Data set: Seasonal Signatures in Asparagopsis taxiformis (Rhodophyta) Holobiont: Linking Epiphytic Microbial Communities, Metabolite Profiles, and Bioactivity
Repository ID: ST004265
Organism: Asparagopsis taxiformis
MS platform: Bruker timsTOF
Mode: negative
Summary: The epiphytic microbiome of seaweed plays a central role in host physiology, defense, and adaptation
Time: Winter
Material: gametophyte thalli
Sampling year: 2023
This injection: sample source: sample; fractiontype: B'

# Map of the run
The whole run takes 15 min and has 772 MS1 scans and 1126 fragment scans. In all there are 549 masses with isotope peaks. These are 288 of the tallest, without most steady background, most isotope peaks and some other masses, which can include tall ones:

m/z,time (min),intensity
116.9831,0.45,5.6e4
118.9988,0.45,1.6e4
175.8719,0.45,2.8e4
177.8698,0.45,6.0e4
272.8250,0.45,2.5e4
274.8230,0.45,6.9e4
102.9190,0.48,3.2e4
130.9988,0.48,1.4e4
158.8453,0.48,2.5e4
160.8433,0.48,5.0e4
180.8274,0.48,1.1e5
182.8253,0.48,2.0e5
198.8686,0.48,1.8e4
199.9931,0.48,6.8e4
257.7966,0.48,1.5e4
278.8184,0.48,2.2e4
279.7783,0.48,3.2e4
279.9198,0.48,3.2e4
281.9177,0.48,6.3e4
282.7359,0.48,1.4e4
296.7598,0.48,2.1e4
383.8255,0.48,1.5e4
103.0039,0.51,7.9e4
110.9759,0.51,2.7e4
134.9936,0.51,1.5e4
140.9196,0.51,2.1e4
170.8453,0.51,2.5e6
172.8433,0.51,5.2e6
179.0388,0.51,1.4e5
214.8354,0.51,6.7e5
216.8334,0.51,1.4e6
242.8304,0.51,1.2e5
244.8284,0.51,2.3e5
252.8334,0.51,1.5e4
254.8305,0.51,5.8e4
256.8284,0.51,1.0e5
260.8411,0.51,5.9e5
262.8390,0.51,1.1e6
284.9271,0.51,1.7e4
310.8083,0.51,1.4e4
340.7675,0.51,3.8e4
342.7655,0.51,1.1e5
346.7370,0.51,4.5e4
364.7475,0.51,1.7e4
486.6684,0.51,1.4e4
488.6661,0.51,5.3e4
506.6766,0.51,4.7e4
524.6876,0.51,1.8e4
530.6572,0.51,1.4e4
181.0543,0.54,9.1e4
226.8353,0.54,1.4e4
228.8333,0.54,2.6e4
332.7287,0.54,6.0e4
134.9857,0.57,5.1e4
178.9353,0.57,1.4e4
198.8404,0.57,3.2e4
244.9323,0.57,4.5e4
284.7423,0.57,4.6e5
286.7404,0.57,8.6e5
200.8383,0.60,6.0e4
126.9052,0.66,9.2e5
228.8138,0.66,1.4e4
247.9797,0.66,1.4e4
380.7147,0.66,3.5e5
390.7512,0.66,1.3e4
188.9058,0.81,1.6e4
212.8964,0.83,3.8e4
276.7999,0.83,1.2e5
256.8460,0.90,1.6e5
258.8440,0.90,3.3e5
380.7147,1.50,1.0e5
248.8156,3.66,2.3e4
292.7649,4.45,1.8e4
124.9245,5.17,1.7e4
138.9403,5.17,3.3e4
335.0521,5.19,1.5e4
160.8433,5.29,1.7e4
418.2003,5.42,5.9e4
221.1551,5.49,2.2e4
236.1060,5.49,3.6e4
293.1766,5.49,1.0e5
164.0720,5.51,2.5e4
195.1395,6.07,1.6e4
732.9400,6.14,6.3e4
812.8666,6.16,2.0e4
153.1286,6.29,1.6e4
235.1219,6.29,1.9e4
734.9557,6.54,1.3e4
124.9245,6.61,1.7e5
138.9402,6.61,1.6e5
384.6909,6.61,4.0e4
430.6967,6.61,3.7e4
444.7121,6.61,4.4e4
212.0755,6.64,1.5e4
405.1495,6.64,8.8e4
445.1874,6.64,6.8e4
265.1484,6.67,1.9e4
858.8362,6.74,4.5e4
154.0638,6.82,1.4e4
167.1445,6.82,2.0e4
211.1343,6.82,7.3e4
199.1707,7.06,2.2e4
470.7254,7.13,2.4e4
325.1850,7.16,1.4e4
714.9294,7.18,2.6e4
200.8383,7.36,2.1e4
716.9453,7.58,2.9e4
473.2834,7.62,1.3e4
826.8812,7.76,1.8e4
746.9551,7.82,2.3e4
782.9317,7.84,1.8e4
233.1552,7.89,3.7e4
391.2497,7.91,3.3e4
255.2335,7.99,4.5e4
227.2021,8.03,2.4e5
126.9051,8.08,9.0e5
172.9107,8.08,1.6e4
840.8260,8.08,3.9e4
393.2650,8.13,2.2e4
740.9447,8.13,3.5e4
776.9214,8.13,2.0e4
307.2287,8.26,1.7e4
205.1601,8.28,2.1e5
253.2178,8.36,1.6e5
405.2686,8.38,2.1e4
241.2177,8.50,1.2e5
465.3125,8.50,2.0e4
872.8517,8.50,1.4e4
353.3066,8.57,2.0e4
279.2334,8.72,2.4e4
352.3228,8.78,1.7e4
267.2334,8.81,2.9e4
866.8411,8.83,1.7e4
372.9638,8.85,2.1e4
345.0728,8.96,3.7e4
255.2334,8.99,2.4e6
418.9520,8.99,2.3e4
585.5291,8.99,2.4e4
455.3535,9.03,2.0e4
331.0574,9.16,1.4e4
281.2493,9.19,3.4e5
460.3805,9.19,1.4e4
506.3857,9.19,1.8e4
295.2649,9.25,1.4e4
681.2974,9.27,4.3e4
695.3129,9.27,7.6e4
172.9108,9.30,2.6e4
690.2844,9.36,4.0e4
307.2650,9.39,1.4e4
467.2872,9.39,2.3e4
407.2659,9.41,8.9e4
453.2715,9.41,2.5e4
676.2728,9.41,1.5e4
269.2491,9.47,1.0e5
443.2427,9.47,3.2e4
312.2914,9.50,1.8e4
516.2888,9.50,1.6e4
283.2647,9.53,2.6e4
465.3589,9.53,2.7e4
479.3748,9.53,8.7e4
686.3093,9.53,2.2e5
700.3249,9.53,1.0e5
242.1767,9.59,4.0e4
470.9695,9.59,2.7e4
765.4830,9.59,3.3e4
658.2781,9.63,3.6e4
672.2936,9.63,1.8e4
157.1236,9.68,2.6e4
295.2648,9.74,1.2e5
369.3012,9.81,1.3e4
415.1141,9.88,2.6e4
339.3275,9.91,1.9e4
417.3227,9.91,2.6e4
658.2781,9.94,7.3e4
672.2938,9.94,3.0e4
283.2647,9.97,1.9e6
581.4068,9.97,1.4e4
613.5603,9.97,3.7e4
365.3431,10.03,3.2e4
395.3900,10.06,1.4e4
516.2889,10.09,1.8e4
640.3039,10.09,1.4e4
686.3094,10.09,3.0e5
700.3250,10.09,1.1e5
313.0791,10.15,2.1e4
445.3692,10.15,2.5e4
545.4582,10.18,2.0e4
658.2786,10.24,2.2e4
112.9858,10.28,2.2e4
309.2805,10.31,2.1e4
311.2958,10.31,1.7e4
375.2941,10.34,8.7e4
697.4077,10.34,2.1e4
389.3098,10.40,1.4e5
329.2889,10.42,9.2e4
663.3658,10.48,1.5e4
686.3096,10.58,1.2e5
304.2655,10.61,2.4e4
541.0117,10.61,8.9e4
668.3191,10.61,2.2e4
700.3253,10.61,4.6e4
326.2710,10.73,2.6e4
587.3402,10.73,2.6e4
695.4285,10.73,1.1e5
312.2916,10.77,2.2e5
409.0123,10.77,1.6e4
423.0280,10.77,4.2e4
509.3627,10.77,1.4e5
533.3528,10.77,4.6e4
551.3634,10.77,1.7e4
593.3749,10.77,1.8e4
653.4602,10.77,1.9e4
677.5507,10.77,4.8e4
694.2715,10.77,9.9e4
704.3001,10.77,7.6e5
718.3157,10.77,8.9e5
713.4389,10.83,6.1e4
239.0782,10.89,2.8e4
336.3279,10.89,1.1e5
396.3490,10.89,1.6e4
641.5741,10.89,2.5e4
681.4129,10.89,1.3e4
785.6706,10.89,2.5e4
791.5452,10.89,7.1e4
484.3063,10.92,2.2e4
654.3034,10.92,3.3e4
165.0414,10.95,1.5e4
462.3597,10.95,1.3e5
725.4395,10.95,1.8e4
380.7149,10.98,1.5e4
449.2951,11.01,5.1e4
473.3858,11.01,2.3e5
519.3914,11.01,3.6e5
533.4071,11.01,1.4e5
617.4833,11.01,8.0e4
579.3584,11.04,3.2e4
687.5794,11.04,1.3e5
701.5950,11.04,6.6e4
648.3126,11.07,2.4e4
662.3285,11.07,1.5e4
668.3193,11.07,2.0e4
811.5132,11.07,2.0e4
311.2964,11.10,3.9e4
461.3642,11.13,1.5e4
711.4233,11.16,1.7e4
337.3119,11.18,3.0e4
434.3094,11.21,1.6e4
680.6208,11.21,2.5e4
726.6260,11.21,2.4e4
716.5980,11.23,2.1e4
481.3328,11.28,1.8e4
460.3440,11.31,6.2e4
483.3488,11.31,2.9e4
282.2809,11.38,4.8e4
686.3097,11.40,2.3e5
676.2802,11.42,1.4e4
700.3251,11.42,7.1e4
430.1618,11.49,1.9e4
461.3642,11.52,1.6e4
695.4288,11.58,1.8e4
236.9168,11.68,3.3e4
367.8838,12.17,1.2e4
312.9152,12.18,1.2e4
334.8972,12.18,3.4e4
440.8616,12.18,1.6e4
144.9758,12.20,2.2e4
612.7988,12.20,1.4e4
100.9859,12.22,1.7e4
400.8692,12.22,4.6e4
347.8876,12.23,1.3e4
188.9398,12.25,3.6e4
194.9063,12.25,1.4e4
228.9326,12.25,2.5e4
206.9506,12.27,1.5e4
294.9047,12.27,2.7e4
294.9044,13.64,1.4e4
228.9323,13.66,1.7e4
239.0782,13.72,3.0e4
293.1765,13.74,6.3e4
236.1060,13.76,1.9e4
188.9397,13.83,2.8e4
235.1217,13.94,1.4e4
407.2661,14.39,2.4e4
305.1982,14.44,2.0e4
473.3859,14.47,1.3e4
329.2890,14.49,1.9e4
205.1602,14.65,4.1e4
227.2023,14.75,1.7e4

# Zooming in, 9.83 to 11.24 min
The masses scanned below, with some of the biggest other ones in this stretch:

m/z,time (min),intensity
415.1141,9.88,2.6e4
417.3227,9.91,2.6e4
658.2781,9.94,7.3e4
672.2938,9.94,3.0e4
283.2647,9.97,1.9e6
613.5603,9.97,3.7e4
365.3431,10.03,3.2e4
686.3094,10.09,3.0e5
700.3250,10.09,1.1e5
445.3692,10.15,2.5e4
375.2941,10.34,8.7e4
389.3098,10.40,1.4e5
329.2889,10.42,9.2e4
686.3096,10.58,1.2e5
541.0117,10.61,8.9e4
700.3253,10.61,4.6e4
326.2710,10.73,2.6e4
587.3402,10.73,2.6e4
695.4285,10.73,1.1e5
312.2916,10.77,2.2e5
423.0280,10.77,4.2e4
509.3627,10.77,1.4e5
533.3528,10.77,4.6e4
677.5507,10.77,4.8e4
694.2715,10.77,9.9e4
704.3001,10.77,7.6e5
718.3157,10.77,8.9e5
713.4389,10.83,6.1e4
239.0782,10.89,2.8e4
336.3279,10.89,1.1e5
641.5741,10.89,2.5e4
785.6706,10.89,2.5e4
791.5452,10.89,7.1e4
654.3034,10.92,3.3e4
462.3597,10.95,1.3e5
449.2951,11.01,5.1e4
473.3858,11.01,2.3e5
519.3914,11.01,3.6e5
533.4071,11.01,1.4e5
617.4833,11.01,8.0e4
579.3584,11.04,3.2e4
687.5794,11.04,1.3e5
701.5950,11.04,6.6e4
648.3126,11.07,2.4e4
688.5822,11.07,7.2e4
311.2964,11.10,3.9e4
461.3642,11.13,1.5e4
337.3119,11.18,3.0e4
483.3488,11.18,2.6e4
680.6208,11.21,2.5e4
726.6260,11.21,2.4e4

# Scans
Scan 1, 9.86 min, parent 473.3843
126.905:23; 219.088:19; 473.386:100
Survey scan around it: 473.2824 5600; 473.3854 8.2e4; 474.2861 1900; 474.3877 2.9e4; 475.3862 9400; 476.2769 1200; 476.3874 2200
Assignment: Ion formula probably C27H53O6-. Another ion of the same compound would help confirm this.

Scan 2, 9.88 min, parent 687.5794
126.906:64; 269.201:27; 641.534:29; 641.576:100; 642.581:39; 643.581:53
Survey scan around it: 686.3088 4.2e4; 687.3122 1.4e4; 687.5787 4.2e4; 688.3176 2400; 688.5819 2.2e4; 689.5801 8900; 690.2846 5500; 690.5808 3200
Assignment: Reads as inorganic or metal-containing ion.

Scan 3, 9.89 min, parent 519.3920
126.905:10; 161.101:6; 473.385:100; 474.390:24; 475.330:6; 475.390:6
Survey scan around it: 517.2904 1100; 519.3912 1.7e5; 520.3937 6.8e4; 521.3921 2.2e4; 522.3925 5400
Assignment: Ion formula probably C28H55O8-. A better scan would help confirm this.
Annotated peaks: 473.385 C27H53O6-

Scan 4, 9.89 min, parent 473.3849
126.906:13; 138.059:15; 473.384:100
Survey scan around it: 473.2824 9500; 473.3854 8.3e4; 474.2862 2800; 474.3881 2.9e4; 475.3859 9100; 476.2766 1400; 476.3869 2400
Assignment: Comes out with scan 3, which has this ion among its fragments, so it may be a piece formed before the scan. From this scan alone: Ion formula probably C27H53O6-. Another ion of the same compound would help confirm this.

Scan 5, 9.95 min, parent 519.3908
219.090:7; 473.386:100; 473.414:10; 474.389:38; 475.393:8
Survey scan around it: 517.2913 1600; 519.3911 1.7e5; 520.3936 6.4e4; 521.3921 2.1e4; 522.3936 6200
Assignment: Ion formula probably C28H55O8-. A better scan would help confirm this.
Annotated peaks: 473.386 C27H53O6-

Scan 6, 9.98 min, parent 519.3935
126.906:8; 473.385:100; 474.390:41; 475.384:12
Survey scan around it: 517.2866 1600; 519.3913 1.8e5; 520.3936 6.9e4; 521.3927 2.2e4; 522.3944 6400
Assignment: Ion formula probably C34H51N2O2-. A better scan would help confirm this.

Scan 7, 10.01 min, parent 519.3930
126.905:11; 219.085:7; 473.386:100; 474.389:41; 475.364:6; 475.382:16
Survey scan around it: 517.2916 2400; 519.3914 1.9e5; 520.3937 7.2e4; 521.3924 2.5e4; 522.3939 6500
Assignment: Ion formula probably C28H55O8-. A better scan would help confirm this.
Annotated peaks: 473.386 C27H53O6- | 475.364 C26H51O7-

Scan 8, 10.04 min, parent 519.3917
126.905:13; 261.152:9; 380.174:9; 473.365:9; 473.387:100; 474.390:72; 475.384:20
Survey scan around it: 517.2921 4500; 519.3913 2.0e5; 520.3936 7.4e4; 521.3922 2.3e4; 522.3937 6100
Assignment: The ion is C28H55O8-. A better scan would help confirm this.

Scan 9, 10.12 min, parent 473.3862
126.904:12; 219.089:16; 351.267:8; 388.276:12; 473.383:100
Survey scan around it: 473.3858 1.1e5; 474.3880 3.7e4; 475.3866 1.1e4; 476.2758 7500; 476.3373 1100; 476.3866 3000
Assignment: This mass peaks at the same time as that of scan 3, which has this ion among its fragments, so it may be a piece formed before the scan. Going by this scan only: Ion formula probably C27H53O6-. Another ion of the same compound would help confirm this.

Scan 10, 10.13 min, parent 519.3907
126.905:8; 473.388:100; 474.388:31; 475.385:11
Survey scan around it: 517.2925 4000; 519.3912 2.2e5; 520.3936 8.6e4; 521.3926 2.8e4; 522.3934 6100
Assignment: The ion is C28H55O8-. A better scan would help confirm this.

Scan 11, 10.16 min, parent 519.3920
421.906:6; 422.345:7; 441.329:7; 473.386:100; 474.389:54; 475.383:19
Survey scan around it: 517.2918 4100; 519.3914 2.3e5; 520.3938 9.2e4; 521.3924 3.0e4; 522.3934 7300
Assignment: The ion is C28H55O8-. A better scan would help confirm this.
Annotated peaks: 473.386 C27H53O6-

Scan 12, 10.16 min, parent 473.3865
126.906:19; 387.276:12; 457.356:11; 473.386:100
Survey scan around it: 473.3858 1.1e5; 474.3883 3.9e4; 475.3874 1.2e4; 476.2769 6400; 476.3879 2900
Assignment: This mass peaks at the same time as that of scan 3, whose fragments include this mass, so it may be a piece formed before the scan. Going by this scan only: Ion formula probably C27H53O6-. Another ion of the same compound would help confirm this.
Annotated peaks: 387.276 C21H39O6- | 457.356 C26H49O6- | 473.386 C27H53O6- precursor

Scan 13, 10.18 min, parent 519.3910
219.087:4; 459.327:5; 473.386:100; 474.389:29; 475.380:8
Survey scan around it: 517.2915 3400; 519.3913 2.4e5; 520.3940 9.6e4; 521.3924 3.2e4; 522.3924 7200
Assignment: Ion formula probably C28H55O8-.
Annotated peaks: 473.386 C27H53O6-

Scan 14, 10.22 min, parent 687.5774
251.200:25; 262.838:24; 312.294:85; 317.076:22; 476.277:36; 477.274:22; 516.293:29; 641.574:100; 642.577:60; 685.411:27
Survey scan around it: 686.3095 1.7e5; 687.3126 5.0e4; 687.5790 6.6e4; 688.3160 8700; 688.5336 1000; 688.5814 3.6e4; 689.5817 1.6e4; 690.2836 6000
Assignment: Ion formula probably C40H79O8-. A better scan would help confirm this. Much of the strong signal is not assigned to this ion.

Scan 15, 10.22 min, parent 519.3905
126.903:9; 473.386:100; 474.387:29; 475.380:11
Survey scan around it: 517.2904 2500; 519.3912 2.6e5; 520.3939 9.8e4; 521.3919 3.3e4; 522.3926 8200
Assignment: The ion is C28H55O8-. A better scan would help confirm this.
Annotated peaks: 473.386 C27H53O6-

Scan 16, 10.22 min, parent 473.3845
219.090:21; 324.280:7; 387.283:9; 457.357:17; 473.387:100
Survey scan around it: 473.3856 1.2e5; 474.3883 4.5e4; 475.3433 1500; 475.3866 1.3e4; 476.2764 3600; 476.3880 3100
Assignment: This mass peaks at the same time as that of scan 3, which has this ion among its fragments, so it may be a piece broken off in the ion source. From this scan alone: Ion formula probably C27H53O6-. Another ion of the same compound would help confirm this.

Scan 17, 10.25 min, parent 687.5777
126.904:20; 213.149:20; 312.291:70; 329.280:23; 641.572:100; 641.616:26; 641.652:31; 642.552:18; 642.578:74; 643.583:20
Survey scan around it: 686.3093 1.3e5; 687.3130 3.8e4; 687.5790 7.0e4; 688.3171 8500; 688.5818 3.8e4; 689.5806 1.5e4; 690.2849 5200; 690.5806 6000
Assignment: Ion formula probably C40H79O8-. A better scan would help confirm this.

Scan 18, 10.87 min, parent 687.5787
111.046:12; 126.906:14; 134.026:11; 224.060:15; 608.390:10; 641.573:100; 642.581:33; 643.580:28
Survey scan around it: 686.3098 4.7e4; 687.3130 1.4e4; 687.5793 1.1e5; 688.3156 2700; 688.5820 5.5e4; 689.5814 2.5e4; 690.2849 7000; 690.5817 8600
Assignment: Reads as inorganic or metal-containing ion.

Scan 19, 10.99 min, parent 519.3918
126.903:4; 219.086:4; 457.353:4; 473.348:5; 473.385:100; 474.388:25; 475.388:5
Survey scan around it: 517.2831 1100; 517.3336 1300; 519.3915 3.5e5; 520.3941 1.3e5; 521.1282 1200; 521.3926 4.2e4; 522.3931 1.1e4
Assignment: Ion formula probably C28H55O8-. A better scan would help confirm this.
Annotated peaks: 457.353 C26H49O6- | 473.348 C26H49O7- | 473.385 C27H53O6-

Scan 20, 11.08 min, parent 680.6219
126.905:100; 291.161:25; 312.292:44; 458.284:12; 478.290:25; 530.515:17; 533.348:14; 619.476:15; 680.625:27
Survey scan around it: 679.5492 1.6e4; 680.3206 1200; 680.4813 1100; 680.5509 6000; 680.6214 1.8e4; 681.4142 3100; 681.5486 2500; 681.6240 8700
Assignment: Ion formula probably C42H82NO5-. A better scan would help confirm this. Much of the strong signal is not assigned to this ion.

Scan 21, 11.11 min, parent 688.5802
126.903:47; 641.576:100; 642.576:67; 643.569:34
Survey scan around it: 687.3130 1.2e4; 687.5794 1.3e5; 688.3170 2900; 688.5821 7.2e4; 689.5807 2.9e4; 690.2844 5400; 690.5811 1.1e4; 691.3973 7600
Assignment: Reads as inorganic or metal-containing ion. A better scan would help confirm this.

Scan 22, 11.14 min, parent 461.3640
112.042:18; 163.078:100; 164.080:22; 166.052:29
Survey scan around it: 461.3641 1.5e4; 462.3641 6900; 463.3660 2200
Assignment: The ion is C29H49O4-. A better scan would help confirm this.

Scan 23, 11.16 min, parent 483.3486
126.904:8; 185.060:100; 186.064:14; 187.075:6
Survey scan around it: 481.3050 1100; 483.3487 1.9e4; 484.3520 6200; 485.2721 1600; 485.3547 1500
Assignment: Likely formula C31H48O4 ([M-H]-, ion C31H47O4-).
Annotated peaks: 185.060 C12H9O2-
Ranked candidates for C31H48O4 [M-H]-: CC1=C(CC(O)C(C)(O)CCCC(C)CCCC(C)CCCC(C)C)C(=O)c2ccccc2C1=O (in silico), p=13% | CC1=C(CC(OO)C(C)CCCC(C)CCCC(C)CCCC(C)C)C(=O)c2ccccc2C1=O, p=4% | not listed, p=83%

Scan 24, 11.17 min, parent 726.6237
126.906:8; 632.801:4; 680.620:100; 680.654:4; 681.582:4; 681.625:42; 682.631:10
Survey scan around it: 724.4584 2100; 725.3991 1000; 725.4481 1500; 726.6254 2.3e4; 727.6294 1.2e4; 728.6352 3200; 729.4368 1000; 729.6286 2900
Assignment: Appears at about the same time as scan 20, and the two masses fit one molecule, C42H83NO5, as [M-H]- there and [M+HCOO]- here. So this ion is probably C43H84NO7-.
Annotated peaks: 680.620 C42H82NO5-

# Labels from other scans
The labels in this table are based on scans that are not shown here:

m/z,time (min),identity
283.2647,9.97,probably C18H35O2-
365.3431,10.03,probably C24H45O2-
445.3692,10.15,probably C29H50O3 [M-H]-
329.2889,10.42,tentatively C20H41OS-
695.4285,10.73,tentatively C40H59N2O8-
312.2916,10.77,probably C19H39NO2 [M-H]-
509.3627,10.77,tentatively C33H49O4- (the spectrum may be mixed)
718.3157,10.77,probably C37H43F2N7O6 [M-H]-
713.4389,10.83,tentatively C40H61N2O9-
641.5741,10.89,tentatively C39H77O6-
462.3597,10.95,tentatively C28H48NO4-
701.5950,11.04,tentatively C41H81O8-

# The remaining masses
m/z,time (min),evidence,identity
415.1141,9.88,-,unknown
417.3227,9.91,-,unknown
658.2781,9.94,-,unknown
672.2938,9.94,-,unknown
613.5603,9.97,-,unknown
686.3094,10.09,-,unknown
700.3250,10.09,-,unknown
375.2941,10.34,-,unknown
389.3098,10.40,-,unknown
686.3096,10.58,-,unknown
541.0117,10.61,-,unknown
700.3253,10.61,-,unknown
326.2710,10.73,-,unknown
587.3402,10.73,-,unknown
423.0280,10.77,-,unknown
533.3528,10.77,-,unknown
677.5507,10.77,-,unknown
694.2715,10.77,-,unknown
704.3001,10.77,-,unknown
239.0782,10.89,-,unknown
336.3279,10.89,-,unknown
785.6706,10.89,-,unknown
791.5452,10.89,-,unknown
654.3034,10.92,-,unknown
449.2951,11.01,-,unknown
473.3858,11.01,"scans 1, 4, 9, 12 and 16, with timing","C27H53O6-, probably an in-source fragment of the molecule that gives 519.3914 (tentatively C28H55O8-)"
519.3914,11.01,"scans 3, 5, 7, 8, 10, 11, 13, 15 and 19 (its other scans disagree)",tentatively C28H55O8-
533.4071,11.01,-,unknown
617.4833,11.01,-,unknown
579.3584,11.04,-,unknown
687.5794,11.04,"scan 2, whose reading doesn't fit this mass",unknown
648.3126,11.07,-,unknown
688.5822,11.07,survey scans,probably an isotope peak of 687.5794
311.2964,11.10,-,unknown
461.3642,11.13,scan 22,probably C29H49O4-
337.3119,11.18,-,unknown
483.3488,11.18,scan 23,probably C31H48O4 [M-H]-
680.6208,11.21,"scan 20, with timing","C42H82NO5-, probably an in-source fragment of the molecule that gives 726.6260 (C43H84NO7-)"
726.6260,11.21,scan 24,probably C43H84NO7-